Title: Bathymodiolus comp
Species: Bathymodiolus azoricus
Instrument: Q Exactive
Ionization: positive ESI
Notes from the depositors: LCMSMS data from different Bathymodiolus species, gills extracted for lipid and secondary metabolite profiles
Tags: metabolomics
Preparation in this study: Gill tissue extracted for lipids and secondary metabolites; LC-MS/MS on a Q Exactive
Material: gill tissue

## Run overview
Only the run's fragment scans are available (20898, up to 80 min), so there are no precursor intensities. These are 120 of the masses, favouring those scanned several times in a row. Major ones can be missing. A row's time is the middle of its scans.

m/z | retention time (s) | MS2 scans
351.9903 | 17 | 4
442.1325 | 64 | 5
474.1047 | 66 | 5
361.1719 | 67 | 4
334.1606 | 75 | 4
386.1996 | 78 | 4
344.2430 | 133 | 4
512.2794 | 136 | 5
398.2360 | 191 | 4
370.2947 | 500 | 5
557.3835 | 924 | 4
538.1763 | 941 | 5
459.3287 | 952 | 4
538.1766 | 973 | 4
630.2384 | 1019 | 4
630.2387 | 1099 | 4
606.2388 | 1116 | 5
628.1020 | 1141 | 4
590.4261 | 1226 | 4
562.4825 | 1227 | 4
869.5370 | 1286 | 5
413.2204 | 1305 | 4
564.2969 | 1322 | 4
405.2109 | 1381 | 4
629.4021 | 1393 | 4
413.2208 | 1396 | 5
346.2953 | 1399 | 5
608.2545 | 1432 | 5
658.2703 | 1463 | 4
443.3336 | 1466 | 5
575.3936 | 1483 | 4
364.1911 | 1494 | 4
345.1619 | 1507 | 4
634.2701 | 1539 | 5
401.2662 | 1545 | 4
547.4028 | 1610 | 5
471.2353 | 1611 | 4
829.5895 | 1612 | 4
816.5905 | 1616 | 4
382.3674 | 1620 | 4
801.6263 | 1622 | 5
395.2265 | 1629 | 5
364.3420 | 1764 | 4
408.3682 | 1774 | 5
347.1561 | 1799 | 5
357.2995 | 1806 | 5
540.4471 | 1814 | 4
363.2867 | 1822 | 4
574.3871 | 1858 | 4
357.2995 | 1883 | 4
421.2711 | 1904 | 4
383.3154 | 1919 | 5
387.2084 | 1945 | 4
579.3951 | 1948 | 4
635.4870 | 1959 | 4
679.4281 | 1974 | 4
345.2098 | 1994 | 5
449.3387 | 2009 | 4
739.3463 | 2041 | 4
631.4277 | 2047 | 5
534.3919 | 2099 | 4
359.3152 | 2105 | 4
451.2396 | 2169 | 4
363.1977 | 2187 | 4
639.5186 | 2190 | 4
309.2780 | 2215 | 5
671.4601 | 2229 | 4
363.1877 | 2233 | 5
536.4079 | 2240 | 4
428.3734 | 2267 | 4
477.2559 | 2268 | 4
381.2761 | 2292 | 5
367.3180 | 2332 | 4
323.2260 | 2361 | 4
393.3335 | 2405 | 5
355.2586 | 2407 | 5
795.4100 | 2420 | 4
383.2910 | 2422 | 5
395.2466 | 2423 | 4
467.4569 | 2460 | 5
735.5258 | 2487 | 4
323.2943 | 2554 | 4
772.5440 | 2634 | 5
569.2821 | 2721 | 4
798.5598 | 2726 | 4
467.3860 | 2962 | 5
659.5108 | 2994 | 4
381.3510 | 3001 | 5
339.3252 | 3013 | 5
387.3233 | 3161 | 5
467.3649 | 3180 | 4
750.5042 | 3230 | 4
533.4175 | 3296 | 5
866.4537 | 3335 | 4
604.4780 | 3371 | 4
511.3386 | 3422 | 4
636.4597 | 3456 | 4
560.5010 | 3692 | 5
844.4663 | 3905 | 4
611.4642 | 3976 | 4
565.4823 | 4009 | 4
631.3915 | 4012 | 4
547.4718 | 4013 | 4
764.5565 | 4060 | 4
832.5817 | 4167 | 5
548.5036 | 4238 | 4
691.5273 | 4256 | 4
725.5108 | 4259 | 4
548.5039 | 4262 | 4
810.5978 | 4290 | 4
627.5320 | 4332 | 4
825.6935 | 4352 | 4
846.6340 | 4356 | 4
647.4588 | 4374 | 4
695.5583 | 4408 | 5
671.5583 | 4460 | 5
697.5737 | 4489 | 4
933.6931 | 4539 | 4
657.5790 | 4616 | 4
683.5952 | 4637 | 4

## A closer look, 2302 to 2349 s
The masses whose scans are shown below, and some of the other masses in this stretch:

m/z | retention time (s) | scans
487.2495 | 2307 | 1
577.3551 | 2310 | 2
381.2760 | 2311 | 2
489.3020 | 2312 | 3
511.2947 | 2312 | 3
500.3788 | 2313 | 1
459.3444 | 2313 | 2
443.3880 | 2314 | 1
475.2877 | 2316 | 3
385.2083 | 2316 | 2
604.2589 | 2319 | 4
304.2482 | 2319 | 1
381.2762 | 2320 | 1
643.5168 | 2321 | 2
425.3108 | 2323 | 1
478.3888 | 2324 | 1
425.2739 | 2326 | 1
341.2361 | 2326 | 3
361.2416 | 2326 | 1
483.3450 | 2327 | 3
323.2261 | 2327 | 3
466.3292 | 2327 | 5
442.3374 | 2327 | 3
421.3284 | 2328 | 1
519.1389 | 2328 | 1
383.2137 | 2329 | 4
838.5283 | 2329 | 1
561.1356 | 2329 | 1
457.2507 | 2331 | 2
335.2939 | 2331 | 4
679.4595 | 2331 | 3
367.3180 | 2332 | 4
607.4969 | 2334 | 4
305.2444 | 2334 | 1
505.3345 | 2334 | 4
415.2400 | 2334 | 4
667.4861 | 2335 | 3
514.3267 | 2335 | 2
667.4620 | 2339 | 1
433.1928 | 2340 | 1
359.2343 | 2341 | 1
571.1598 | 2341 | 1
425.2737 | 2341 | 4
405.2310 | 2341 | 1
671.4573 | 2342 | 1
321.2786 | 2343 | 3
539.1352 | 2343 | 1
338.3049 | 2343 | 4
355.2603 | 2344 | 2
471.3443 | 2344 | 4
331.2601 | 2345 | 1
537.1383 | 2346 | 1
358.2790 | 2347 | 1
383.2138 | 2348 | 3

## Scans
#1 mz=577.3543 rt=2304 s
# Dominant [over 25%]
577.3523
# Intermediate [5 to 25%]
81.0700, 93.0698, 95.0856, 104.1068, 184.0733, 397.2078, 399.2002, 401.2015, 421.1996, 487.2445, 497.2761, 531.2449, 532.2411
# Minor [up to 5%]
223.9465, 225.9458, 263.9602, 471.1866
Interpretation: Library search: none. No confident formula. By mass alone: 104.1068 C5H14NO+, 95.0856 C7H11+, 93.0698 C7H9+, 81.0700 C6H9+. Commonly read as 104.1068 (choline), though other structures fit.

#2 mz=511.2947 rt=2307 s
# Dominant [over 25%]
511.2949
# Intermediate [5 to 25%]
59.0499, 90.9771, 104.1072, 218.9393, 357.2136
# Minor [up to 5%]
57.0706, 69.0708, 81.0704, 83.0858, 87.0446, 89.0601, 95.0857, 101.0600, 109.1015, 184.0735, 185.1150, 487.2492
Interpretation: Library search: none. No confident formula. By mass alone: 109.1015 C8H13+, 104.1072 C5H14NO+, 101.0600 C5H9O2+, 95.0857 C7H11+, 89.0601 C4H9O2+, 87.0446 C4H7O2+, 83.0858 C6H11+, 81.0704 C6H9+, 59.0499 C3H7O+, 57.0706 C4H9+. Commonly read as 104.1072 (choline), 89.0601 (polyethylene glycol unit), though other structures fit.

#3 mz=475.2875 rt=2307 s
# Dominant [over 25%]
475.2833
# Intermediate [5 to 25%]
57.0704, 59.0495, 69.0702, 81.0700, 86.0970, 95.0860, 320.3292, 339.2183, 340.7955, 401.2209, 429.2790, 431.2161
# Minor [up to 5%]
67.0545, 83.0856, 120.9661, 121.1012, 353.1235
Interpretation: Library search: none. No confident formula. By mass alone: 121.1012 C9H13+, 95.0860 C7H11+, 86.0970 C5H12N+, 83.0856 C6H11+, 81.0700 C6H9+, 69.0702 C5H9+, 67.0545 C5H7+, 59.0495 C3H7O+, 57.0704 C4H9+.

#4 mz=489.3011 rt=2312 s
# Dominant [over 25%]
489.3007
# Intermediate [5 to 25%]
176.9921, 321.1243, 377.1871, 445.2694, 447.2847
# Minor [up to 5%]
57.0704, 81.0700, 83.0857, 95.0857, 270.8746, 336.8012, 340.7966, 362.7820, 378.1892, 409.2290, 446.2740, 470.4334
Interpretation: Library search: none. No confident formula. By mass alone: 95.0857 C7H11+, 81.0700 C6H9+, 57.0704 C4H9+.

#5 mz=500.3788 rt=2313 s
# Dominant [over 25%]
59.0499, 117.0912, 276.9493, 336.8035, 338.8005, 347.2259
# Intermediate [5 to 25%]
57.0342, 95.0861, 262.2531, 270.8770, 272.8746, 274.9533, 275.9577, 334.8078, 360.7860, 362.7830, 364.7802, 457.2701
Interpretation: [M+NH4]+ of C24H50O9, probably PPG (8), CC(O)COC(C)COC(C)COC(C)COC(C)COC(C)COC(C)COC(C)CO. Much of the strong signal is not assigned to this ion.

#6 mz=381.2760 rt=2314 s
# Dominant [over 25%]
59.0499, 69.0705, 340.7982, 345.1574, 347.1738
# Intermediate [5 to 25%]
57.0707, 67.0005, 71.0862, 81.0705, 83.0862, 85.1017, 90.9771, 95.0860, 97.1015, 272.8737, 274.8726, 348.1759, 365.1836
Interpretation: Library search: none. No confident formula. By mass alone: 97.1015 C7H13+, 95.0860 C7H11+, 85.1017 C6H13+, 83.0862 C6H11+, 81.0705 C6H9+, 71.0862 C5H11+, 69.0705 C5H9+, 59.0499 C3H7O+.

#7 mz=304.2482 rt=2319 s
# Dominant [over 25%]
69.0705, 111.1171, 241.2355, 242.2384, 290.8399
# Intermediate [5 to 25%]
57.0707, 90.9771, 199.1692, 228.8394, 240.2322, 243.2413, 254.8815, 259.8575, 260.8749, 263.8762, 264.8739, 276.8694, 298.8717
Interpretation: Tentatively 2,2,4-Trimethyl-1,3-pentadienol diisobutyrate, CC(C)C(=O)OCC(C)(C)C(OC(=O)C(C)C)C(C)C (C16H30O4, [M+NH4]+).

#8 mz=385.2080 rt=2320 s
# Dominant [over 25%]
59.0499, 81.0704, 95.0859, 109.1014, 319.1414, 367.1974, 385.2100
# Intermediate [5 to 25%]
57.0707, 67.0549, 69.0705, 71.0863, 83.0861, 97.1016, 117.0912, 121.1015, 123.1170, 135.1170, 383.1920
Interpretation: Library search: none. Formula candidates: C17H29N4O6+, score 0.58. The first would be C17H28N4O6 as [M+H]+. Under C17H29N4O6+: assigned product ions: 367.1974 C17H27N4O5+, 319.1414 C15H19N4O4+, 135.1170 C10H15+, 123.1170 C9H15+, 121.1015 C9H13+, 117.0912 C6H13O2+, 109.1014 C8H13+, 97.1016 C7H13+, 95.0859 C7H11+, 83.0861 C6H11+, 81.0704 C6H9+, 71.0863 C5H11+, 69.0705 C5H9+, 67.0549 C5H7+, 59.0499 C3H7O+, 57.0707 C4H9+. Mass differences fit H2O to 367.1974.

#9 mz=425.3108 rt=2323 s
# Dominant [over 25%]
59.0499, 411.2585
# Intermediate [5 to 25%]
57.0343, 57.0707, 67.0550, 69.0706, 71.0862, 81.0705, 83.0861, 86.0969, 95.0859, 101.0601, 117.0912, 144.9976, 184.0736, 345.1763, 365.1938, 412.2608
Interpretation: [M+H]+ of C21H44O8; probably PPG (7), CC(O)COC(C)COC(C)COC(C)COC(C)COC(C)COC(C)CO or a near isomer. Confidence 0.83. Likely class: Organooxygen compounds.
Peak formulas, by exact mass: 117.0912: C6H13O2+; 101.0601: C5H9O2+; 95.0859: C7H11+; 83.0861: C6H11+; 81.0705: C6H9+; 71.0862: C5H11+; 69.0706: C5H9+; 67.0550: C5H7+; 59.0499: C3H7O+; 57.0707: C4H9+; 57.0343: C3H5O+
Chance of each structure for C21H44O8 [M+H]+: PPG (7), CC(O)COC(C)COC(C)COC(C)COC(C)COC(C)COC(C)CO 0.32; CC(O)COCC(C)OCC(C)OCC(C)OCC(C)OCC(C)OCC(C)O 0.06; not listed 0.62

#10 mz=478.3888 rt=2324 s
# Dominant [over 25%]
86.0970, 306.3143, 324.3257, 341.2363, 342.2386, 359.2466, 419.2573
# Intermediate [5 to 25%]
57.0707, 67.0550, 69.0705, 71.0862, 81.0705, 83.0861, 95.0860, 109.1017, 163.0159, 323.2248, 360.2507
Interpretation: Tentative composition C29H52NO4+.

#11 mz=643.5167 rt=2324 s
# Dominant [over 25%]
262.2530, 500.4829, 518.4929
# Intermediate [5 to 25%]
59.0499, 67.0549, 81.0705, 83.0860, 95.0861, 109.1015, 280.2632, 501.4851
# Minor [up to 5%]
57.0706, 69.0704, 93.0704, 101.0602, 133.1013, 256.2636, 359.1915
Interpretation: Tentatively CCCCCCCCCC=CCCC=CC(O)C(COP(=O)(O)CCN)NC(=O)CCCCCCCCCCCCCCC or a related isomer (C36H71N2O5P, [M+H]+). Confidence 0.52.
Peak formulas, by exact mass: 518.4929: C34H64NO2+; 500.4829: C34H62NO+; 280.2632: C18H34NO+; 262.2530: C18H32N+; 109.1015: C8H13+; 95.0861: C7H11+; 83.0860: C6H11+; 81.0705: C6H9+; 69.0704: C5H9+; 67.0549: C5H7+; 59.0499: C3H7O+
Chance of each structure for C36H71N2O5P [M+H]+: CCCCCCCCCC=CCCC=CC(O)C(COP(=O)(O)CCN)NC(=O)CCCCCCCCCCCCCCC 0.38; not listed 0.62

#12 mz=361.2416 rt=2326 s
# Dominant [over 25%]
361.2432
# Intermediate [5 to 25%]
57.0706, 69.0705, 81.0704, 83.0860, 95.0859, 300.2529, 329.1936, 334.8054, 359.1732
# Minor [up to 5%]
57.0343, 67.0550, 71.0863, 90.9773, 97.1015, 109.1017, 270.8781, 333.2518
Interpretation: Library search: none. No confident formula. By mass alone: 109.1017 C8H13+, 97.1015 C7H13+, 95.0859 C7H11+, 83.0860 C6H11+, 81.0704 C6H9+, 71.0863 C5H11+, 69.0705 C5H9+, 67.0550 C5H7+, 57.0706 C4H9+, 57.0343 C3H5O+.

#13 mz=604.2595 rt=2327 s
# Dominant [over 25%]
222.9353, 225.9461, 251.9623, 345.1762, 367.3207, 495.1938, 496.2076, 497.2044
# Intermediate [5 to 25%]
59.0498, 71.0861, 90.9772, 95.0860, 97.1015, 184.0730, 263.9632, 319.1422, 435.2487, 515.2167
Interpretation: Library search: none. No confident formula. By mass alone: 97.1015 C7H13+, 95.0860 C7H11+, 71.0861 C5H11+, 59.0498 C3H7O+.

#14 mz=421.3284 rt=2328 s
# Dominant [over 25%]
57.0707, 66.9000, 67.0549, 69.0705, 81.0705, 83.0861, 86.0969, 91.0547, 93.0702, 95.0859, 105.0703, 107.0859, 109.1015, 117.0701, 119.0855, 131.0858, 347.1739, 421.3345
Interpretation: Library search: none. No confident formula. By mass alone: 131.0858 C10H11+, 119.0855 C9H11+, 117.0701 C9H9+, 109.1015 C8H13+, 107.0859 C8H11+, 105.0703 C8H9+, 95.0859 C7H11+, 93.0702 C7H9+, 91.0547 C7H7+, 86.0969 C5H12N+, 83.0861 C6H11+, 81.0705 C6H9+, 69.0705 C5H9+, 67.0549 C5H7+, 57.0707 C4H9+. Commonly read as 91.0547 (benzyl or tropylium), though other structures fit.

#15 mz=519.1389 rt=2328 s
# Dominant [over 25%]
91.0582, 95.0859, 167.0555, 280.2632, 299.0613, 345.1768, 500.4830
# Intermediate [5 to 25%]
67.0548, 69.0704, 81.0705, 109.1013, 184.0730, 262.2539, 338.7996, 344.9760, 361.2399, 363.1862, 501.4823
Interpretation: Reads as metal adduct ion. Confidence 0.80.

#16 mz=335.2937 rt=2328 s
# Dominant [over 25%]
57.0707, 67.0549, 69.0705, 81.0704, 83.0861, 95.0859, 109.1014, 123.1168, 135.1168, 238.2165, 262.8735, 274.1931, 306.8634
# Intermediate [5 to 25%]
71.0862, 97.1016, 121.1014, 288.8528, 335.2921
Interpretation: The ion is C22H39O2+. This scan alone may not settle the call. Confidence 0.94.
Peak formulas, by exact mass: 335.2921: precursor; 135.1168: C10H15+; 123.1168: C9H15+; 121.1014: C9H13+; 109.1014: C8H13+; 97.1016: C7H13+; 95.0859: C7H11+; 83.0861: C6H11+; 81.0704: C6H9+; 71.0862: C5H11+; 69.0705: C5H9+; 67.0549: C5H7+; 57.0707: C4H9+

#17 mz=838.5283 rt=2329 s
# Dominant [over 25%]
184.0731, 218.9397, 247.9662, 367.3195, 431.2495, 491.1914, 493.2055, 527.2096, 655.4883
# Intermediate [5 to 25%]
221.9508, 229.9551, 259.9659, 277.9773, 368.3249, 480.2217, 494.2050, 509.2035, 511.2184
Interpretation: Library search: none. No confident formula.

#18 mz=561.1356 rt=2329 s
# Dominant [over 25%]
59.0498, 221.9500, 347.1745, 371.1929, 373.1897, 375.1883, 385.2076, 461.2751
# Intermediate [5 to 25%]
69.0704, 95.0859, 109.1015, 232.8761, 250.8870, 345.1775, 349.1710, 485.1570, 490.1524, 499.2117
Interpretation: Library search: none. No confident formula. By mass alone: 109.1015 C8H13+, 95.0859 C7H11+, 69.0704 C5H9+, 59.0498 C3H7O+.

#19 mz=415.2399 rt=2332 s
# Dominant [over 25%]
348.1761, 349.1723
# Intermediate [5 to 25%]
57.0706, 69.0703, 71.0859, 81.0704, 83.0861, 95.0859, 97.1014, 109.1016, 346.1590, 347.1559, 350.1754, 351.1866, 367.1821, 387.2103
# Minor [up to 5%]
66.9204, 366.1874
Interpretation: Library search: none. No confident formula. By mass alone: 109.1016 C8H13+, 97.1014 C7H13+, 95.0859 C7H11+, 83.0861 C6H11+, 81.0704 C6H9+, 71.0859 C5H11+, 69.0703 C5H9+, 57.0706 C4H9+.

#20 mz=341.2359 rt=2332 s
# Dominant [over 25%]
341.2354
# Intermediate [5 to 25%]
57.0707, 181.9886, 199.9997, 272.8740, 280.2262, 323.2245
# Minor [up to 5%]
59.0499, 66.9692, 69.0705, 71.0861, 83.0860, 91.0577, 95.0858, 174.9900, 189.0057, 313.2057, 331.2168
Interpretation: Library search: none. No confident formula. Mass differences fit C2H4 to 313.2057. By mass alone: 95.0858 C7H11+, 83.0860 C6H11+, 71.0861 C5H11+, 69.0705 C5H9+, 59.0499 C3H7O+, 57.0707 C4H9+.

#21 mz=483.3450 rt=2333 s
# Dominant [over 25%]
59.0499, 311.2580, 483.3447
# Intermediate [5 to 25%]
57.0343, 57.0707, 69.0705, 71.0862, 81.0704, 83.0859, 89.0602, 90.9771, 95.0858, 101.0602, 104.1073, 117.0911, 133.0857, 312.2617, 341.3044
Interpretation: Tentative composition C29H48NaO4+. The call may need more than this one scan. Confidence 0.56.
Peak formulas, by exact mass: 483.3447: precursor; 311.2580: C19H35O3+; 117.0911: C6H13O2+; 101.0602: C5H9O2+; 95.0858: C7H11+; 83.0859: C6H11+; 81.0704: C6H9+; 71.0862: C5H11+; 69.0705: C5H9+; 59.0499: C3H7O+; 57.0707: C4H9+; 57.0343: C3H5O+

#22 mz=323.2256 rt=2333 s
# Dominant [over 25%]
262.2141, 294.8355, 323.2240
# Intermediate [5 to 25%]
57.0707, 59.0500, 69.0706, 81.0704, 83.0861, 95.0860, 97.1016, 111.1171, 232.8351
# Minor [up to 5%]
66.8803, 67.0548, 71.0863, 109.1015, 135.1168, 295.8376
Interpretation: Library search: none. No confident formula. By mass alone: 135.1168 C10H15+, 111.1171 C8H15+, 109.1015 C8H13+, 97.1016 C7H13+, 95.0860 C7H11+, 83.0861 C6H11+, 81.0704 C6H9+, 71.0863 C5H11+, 69.0706 C5H9+, 67.0548 C5H7+, 59.0500 C3H7O+, 57.0707 C4H9+.

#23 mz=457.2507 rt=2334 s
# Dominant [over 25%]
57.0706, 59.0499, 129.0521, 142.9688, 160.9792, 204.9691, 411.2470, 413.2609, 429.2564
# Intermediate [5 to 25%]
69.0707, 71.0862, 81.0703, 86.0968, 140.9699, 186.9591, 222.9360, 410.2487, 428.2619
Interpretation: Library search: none. No confident formula. Mass differences fit CO to 429.2564, CO2 to 413.2609, CH2O2 to 411.2470. By mass alone: 86.0968 C5H12N+, 81.0703 C6H9+, 71.0862 C5H11+, 69.0707 C5H9+, 59.0499 C3H7O+, 57.0706 C4H9+.

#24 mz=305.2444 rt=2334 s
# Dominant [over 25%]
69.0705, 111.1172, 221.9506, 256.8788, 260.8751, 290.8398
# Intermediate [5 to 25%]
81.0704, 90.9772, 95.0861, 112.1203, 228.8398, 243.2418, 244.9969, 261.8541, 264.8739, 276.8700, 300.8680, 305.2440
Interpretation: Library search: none. No confident formula. By mass alone: 111.1172 C8H15+, 95.0861 C7H11+, 81.0704 C6H9+, 69.0705 C5H9+.

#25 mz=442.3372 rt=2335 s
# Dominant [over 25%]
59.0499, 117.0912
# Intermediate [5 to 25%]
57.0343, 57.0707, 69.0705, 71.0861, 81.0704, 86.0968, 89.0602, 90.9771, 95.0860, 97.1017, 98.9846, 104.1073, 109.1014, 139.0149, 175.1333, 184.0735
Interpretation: [M+NH4]+ of C21H44O8; probably PPG (7), CC(O)COC(C)COC(C)COC(C)COC(C)COC(C)COC(C)CO or a near isomer. Confidence 0.89. Likely class: Organooxygen compounds.
Peak formulas, by exact mass: 175.1333: C9H19O3+; 117.0912: C6H13O2+; 109.1014: C8H13+; 97.1017: C7H13+; 95.0860: C7H11+; 89.0602: C4H9O2+; 81.0704: C6H9+; 71.0861: C5H11+; 69.0705: C5H9+; 59.0499: C3H7O+; 57.0707: C4H9+; 57.0343: C3H5O+
Chance of each structure for C21H44O8 [M+NH4]+: PPG (7), CC(O)COC(C)COC(C)COC(C)COC(C)COC(C)COC(C)CO 0.32; CC(O)COCC(C)OCC(C)OCC(C)OCC(C)OCC(C)OCC(C)O 0.06; not listed 0.62

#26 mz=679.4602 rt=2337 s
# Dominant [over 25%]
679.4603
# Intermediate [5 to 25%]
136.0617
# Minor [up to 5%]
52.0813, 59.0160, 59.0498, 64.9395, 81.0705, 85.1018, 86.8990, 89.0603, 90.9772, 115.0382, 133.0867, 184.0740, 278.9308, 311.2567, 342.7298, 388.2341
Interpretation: Tentative composition C33H68NaO12+. This ion alone may not settle the call.

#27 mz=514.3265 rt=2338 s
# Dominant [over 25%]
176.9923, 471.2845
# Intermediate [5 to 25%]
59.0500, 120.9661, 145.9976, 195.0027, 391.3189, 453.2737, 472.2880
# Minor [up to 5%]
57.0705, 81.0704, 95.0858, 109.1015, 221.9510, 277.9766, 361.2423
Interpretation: Likely the lipid LPE O-20:2 (C25H50NO6P, [M+Na]+). Confidence 0.70.
Peak formulas, by exact mass: 471.2845: C23H45NaO6P+; 453.2737: C23H43NaO5P+; 391.3189: C23H44NaO3+; 195.0027: C3H9NaO6P+; 176.9923: C3H7NaO5P+; 145.9976: C2H6NNaO3P+; 59.0500: C3H7O+

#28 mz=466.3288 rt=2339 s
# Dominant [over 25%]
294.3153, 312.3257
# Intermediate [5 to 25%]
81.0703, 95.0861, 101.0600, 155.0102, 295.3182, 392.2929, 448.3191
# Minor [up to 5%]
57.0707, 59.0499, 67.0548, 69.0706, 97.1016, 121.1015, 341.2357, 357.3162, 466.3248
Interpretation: Likely formula C23H48NO6P ([M+H]+, ion C23H49NO6P+). Confidence 0.94. Likely class: Glycerophospholipids.
Peak formulas, by exact mass: 448.3191: C23H47NO5P+; 392.2929: C20H43NO4P+; 312.3257: C20H42NO+; 294.3153: C20H40N+; 155.0102: C3H8O5P+; 121.1015: C9H13+; 101.0600: C5H9O2+; 97.1016: C7H13+; 95.0861: C7H11+; 81.0703: C6H9+; 69.0706: C5H9+; 67.0548: C5H7+; 59.0499: C3H7O+; 57.0707: C4H9+

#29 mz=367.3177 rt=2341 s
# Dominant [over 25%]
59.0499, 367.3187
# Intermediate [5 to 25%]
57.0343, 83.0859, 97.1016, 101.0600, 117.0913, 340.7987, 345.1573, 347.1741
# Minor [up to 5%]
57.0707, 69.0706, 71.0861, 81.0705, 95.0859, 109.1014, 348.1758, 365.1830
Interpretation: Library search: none. No confident formula. By mass alone: 117.0913 C6H13O2+, 101.0600 C5H9O2+, 97.1016 C7H13+, 83.0859 C6H11+, 59.0499 C3H7O+, 57.0343 C3H5O+.

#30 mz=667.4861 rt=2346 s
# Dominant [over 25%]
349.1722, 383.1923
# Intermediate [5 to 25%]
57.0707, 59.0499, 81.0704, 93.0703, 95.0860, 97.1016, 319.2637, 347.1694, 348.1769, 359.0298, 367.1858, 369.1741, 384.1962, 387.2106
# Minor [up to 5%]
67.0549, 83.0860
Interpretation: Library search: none. No confident formula. By mass alone: 97.1016 C7H13+, 95.0860 C7H11+, 93.0703 C7H9+, 81.0704 C6H9+, 59.0499 C3H7O+, 57.0707 C4H9+.

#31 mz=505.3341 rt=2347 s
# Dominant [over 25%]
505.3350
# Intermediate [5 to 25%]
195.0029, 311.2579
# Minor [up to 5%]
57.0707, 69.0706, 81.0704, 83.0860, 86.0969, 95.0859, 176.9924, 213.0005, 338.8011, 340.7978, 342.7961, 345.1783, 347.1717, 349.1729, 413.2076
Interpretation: The ion is C24H50NaO9+. This ion alone may not settle the call.

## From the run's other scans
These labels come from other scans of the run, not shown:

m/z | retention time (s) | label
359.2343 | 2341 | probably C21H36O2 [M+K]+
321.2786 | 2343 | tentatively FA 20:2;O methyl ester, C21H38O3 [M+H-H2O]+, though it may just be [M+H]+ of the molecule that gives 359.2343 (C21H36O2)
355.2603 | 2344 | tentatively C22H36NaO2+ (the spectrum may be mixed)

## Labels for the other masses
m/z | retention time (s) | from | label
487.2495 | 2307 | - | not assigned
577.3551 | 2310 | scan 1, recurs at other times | not assigned (perhaps background, or a peak's tail)
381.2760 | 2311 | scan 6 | not assigned
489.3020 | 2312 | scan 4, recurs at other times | not assigned (perhaps background, or a peak's tail)
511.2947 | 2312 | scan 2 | not assigned
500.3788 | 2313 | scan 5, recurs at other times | likely PPG (8), C24H50O9 [M+NH4]+ (the spectrum may be mixed), usually a lab contaminant (perhaps background, or a peak's tail)
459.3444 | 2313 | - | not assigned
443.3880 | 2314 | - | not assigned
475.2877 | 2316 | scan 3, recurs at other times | not assigned (perhaps background, or a peak's tail)
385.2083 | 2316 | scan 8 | not assigned
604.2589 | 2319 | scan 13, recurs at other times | not assigned (perhaps background, or a peak's tail)
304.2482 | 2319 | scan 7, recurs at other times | tentatively 2,2,4-Trimethyl-1,3-pentadienol diisobutyrate, C16H30O4 [M+NH4]+, usually a lab contaminant (perhaps background, or a peak's tail)
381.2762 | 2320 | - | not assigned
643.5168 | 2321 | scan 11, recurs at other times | tentatively CCCCCCCCCC=CCCC=CC(O)C(COP(=O)(O)CCN)NC(=O)CCCCCCCCCCCCCCC or an isomer, C36H71N2O5P [M+H]+ (perhaps background, or a peak's tail)
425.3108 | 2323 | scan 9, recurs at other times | likely PPG (7) or an isomer, C21H44O8 [M+H]+, usually a lab contaminant (perhaps background, or a peak's tail)
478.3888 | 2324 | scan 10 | tentatively C29H52NO4+
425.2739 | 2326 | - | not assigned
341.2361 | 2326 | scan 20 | not assigned
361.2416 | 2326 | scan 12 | not assigned
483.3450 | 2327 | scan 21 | tentatively C29H48NaO4+
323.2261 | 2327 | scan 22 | not assigned
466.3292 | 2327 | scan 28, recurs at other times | probably C23H48NO6P [M+H]+ (perhaps background, or a peak's tail)
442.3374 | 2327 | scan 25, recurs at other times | likely PPG (7) or an isomer, C21H44O8 [M+NH4]+, usually a lab contaminant (perhaps background, or a peak's tail)
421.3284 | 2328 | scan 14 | not assigned
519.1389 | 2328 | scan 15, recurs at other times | probably a metal adduct ion (perhaps background, or a peak's tail)
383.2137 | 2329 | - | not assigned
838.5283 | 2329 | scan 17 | not assigned
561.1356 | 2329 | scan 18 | not assigned
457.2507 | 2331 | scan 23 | not assigned
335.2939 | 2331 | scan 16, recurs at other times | probably C22H39O2+ (perhaps background, or a peak's tail)
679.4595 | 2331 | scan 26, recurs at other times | tentatively C33H68NaO12+ (perhaps background, or a peak's tail)
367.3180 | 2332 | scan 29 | not assigned
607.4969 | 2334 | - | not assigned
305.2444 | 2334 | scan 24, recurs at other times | not assigned (perhaps background, or a peak's tail)
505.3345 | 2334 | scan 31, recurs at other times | probably C24H50NaO9+ (perhaps background, or a peak's tail)
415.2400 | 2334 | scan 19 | not assigned
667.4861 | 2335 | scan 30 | not assigned
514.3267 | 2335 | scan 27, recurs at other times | likely LPE O-20:2, C25H50NO6P [M+Na]+ (perhaps background, or a peak's tail)
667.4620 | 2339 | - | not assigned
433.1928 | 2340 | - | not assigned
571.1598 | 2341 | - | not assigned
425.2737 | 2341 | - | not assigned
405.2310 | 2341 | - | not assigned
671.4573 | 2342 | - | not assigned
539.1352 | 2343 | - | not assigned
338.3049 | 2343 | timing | probably [M+NH4]+ of the molecule that gives 359.2343 (C21H36O2)
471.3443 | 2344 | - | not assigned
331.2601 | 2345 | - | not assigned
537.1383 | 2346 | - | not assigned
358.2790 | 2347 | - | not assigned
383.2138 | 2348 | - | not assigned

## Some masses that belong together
- At 2341 s, 2 masses probably come from one molecule, C21H36O2: 359.2343 [M+K]+ and 338.3049 [M+NH4]+.